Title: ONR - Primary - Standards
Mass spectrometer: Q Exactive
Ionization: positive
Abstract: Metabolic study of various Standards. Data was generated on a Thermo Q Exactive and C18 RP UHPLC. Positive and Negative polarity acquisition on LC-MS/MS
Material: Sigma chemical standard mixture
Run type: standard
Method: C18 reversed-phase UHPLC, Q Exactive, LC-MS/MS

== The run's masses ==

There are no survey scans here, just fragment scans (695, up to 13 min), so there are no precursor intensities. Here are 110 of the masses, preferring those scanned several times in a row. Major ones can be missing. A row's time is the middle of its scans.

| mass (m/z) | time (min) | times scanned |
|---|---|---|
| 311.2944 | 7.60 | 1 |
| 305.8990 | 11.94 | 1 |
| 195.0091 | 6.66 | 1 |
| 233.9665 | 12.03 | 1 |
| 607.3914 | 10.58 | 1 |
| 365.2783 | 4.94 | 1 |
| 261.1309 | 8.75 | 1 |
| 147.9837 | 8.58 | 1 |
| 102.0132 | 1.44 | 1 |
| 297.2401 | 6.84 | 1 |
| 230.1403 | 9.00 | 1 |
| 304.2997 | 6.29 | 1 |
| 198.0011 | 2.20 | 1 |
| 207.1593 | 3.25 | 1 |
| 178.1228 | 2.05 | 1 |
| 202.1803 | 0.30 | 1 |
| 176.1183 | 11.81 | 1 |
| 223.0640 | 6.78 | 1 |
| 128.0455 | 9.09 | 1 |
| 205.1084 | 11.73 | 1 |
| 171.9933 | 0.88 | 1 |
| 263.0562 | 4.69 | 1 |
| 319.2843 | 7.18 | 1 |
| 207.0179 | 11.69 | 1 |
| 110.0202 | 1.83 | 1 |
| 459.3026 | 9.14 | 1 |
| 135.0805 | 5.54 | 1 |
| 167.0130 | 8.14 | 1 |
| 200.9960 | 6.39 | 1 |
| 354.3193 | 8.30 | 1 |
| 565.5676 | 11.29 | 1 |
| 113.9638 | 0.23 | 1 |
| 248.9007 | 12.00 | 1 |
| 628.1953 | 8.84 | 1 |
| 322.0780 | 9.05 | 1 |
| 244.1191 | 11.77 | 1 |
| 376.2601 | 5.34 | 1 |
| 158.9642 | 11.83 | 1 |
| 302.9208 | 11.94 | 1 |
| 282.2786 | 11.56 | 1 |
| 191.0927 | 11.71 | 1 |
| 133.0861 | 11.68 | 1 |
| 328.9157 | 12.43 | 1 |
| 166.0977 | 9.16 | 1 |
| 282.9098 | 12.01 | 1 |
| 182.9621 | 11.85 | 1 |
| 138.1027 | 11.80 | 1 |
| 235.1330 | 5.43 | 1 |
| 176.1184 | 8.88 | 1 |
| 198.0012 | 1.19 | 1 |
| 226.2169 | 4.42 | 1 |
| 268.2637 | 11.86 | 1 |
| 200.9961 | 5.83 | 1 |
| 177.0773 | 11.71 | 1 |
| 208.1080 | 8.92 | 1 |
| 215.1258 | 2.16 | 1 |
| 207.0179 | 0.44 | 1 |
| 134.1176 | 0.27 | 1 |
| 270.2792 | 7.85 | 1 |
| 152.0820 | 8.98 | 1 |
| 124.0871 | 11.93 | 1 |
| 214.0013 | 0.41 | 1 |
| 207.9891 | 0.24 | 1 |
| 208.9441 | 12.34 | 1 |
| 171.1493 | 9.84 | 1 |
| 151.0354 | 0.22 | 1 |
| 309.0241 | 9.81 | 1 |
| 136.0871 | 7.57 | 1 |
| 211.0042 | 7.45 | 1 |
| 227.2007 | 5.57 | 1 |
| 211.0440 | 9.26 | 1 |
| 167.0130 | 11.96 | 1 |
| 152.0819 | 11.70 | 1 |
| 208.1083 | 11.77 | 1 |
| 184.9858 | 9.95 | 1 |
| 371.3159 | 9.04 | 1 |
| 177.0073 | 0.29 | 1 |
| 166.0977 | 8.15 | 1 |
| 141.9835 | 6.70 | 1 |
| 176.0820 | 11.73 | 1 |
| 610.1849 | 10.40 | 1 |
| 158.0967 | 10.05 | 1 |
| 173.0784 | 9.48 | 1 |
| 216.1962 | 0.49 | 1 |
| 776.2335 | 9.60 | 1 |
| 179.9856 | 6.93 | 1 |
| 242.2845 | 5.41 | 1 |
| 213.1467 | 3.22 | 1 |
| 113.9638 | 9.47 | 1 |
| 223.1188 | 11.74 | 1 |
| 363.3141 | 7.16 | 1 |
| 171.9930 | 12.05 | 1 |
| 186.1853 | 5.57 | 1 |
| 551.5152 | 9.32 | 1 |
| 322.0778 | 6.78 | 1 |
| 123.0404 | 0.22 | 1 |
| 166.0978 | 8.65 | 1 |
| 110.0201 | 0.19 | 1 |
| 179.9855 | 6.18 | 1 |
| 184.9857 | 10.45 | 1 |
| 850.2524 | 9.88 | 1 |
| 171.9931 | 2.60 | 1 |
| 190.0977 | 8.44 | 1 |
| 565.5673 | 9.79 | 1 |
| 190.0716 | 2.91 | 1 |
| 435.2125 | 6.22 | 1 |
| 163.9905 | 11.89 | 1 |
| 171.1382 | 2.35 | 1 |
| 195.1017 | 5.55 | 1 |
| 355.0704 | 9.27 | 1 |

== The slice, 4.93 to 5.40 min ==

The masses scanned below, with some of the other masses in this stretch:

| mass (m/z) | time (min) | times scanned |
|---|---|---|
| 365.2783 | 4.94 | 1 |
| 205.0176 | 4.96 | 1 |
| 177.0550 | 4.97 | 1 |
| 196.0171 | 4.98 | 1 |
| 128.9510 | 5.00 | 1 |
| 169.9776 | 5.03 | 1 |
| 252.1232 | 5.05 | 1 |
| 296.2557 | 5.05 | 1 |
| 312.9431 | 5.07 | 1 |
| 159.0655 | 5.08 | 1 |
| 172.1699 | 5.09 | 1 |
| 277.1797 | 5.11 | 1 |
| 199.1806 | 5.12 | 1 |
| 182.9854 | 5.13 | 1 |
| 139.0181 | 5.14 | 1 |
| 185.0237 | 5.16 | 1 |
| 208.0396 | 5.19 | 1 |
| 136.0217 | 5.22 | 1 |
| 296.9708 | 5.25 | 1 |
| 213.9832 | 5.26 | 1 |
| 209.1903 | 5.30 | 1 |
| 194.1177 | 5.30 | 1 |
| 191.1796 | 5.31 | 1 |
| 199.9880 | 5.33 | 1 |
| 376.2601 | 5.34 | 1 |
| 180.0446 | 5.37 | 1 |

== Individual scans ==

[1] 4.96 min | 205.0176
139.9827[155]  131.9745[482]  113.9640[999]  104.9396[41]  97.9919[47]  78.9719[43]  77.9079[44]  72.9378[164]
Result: Reads as inorganic or metal-containing ion.

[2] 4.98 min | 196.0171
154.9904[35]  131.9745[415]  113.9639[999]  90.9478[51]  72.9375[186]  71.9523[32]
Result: Reads as inorganic or metal-containing ion.

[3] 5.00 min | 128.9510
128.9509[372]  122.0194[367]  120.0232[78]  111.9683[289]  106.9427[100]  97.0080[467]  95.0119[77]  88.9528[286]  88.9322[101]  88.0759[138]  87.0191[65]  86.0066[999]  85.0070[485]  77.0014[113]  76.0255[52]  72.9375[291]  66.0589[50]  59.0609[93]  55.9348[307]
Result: Reads as inorganic or metal-containing ion. This scan alone may not settle the call.

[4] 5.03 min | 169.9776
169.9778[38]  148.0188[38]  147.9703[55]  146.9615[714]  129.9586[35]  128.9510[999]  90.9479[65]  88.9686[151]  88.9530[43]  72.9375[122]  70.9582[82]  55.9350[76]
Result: Reads as inorganic or metal-containing ion.

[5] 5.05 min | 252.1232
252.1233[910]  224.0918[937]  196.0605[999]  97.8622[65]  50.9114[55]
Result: [M+H]+ of C13H17NO4; best candidate, uncertain: CCOC(=O)c1cc(C(=O)OCC)c(C)nc1C.
Annotated peaks:
196.0605 C9H10NO4+
224.0918 C11H14NO4+
252.1233 C13H18NO4+ (precursor)
Chance of each structure for C13H17NO4 [M+H]+:
CCOC(=O)c1cc(C(=O)OCC)c(C)nc1C, p=53%
not listed, p=47%

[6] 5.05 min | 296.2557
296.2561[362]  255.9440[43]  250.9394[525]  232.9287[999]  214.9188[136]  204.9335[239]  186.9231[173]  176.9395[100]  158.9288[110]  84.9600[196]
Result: Reads as inorganic or metal-containing ion.

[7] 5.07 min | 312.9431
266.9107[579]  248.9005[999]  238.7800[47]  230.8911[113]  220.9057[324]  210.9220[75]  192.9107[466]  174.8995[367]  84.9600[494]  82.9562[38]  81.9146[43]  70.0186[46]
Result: Reads as inorganic or metal-containing ion.

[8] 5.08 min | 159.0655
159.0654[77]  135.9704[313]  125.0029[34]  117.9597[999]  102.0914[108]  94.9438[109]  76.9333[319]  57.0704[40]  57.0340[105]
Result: Reads as inorganic or metal-containing ion.

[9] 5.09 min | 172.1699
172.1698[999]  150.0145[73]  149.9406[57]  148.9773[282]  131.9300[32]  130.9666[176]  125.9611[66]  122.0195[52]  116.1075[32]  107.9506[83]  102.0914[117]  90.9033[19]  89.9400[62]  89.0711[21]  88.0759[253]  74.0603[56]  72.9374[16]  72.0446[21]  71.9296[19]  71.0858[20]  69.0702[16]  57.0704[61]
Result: C10H22NO+; most likely C10H21NO as [M+H]+. No structure assigned.

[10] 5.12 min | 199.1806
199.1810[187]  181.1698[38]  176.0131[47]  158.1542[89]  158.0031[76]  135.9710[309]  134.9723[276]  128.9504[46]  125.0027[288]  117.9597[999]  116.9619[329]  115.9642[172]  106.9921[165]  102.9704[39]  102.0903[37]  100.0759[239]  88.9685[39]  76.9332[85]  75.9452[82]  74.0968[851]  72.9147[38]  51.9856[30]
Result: Tentative composition C11H23N2O+. Some main peaks are unassigned, so the spectrum may be mixed.

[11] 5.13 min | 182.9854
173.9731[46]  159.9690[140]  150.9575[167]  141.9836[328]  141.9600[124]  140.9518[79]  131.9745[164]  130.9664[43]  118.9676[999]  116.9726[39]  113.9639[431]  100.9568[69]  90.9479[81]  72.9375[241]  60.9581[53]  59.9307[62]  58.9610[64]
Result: Reads as inorganic or metal-containing ion.

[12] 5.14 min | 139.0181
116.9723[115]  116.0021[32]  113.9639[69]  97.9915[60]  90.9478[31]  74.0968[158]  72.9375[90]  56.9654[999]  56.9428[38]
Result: Reads as inorganic or metal-containing ion.

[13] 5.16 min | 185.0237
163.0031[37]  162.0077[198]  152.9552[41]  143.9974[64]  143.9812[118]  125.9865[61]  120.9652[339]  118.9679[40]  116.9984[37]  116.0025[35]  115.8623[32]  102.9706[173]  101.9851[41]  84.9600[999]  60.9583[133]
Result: Reads as inorganic or metal-containing ion.

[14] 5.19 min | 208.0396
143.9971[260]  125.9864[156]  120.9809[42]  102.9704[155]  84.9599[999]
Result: Reads as calcium adduct ion (CaC7H10N3O2+).

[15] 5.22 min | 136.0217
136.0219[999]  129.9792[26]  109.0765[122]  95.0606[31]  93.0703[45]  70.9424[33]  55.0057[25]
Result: Reads as inorganic or metal-containing ion. This scan alone may not settle the call.

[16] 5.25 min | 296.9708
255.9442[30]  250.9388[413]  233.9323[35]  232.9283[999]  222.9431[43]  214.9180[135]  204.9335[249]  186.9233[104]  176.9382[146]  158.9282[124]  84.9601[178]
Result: Reads as inorganic or metal-containing ion.

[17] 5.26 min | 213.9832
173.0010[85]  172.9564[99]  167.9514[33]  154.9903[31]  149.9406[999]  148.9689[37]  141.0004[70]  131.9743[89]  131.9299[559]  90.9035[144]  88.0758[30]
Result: Reads as inorganic or metal-containing ion.

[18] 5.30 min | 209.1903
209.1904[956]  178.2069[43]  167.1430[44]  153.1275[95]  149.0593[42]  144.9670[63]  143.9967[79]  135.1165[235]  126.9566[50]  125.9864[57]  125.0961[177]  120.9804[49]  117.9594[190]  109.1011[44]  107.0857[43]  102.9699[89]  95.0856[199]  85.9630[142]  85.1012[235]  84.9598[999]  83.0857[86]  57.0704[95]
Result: Composition C14H25O+; not identified further. This scan alone may not settle the call.

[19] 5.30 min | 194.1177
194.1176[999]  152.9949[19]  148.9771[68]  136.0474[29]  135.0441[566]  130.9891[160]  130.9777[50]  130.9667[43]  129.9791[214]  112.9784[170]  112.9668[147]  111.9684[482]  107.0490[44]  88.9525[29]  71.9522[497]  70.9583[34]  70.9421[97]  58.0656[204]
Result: C11H16NO2+; most likely C11H16NO2 as [M]+. No structure assigned.

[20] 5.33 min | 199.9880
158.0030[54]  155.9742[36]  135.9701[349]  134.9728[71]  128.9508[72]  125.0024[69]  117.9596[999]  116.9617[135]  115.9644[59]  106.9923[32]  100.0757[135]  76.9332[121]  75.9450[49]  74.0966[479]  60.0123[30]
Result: Reads as inorganic or metal-containing ion.

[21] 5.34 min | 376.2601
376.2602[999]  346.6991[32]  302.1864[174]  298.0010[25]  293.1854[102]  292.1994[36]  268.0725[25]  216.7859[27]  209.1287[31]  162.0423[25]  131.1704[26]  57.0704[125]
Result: [M+H]+ of C21H33N3O3, probably CC(C)(C)C(=O)Nc1cc(NC(=O)C(C)(C)C)cc(NC(=O)C(C)(C)C)c1.
Annotated peaks:
57.0704 C4H9+ from *C(C)(C)C
162.0423 C8H6N2O2+•
209.1287 C11H17N2O2+
293.1854 C16H25N2O3+
302.1864 C17H24N3O2+
376.2602 C21H34N3O3+ (precursor)
Chance of each structure for C21H33N3O3 [M+H]+:
CC(C)(C)C(=O)Nc1cc(NC(=O)C(C)(C)C)cc(NC(=O)C(C)(C)C)c1, p=71%
not listed, p=29%

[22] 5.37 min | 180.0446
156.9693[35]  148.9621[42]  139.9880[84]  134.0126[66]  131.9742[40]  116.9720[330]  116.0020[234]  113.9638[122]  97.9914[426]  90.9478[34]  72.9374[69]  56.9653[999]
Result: Reads as calcium adduct ion (CaC6H10N3O+).

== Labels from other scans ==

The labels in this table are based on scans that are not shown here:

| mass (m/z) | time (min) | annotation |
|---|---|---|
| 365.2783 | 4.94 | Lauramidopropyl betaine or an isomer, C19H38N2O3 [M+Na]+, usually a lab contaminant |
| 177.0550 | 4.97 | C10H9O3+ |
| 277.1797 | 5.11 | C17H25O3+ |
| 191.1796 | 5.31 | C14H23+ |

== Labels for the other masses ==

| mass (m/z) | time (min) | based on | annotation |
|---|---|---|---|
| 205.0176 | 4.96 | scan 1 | probably an inorganic or metal-containing ion |
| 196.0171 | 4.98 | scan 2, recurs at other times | probably an inorganic or metal-containing ion (perhaps background, or a peak's tail) |
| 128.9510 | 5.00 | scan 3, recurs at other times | probably an inorganic or metal-containing ion (perhaps background, or a peak's tail) |
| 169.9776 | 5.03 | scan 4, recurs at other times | probably an inorganic or metal-containing ion (perhaps background, or a peak's tail) |
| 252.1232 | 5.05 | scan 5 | tentatively CCOC(=O)c1cc(C(=O)OCC)c(C)nc1C, C13H17NO4 [M+H]+ |
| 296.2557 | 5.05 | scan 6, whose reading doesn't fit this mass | unknown |
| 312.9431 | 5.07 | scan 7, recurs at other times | probably an inorganic or metal-containing ion (perhaps background, or a peak's tail) |
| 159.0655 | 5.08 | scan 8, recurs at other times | probably an inorganic or metal-containing ion (perhaps background, or a peak's tail) |
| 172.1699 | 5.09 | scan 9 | probably C10H21NO [M+H]+ |
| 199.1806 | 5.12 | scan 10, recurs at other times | tentatively C11H23N2O+ (the spectrum may be mixed) (perhaps background, or a peak's tail) |
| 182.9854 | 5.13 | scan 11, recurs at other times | probably an inorganic or metal-containing ion (perhaps background, or a peak's tail) |
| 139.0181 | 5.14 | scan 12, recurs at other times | probably an inorganic or metal-containing ion (perhaps background, or a peak's tail) |
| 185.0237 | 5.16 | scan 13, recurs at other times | probably an inorganic or metal-containing ion (perhaps background, or a peak's tail) |
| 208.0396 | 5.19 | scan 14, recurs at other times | probably a calcium adduct ion (perhaps background, or a peak's tail) |
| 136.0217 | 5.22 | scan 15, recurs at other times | probably an inorganic or metal-containing ion (perhaps background, or a peak's tail) |
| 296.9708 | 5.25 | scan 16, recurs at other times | probably an inorganic or metal-containing ion (perhaps background, or a peak's tail) |
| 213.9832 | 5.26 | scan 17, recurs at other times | probably an inorganic or metal-containing ion (perhaps background, or a peak's tail) |
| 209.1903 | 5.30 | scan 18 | probably C14H25O+ |
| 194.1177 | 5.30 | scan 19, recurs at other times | probably C11H16NO2 [M]+ (perhaps background, or a peak's tail) |
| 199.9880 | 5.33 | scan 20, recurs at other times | probably an inorganic or metal-containing ion (perhaps background, or a peak's tail) |
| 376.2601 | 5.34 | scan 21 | likely CC(C)(C)C(=O)Nc1cc(NC(=O)C(C)(C)C)cc(NC(=O)C(C)(C)C)c1, C21H33N3O3 [M+H]+, usually a lab contaminant |
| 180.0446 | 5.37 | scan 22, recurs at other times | probably a calcium adduct ion (perhaps background, or a peak's tail) |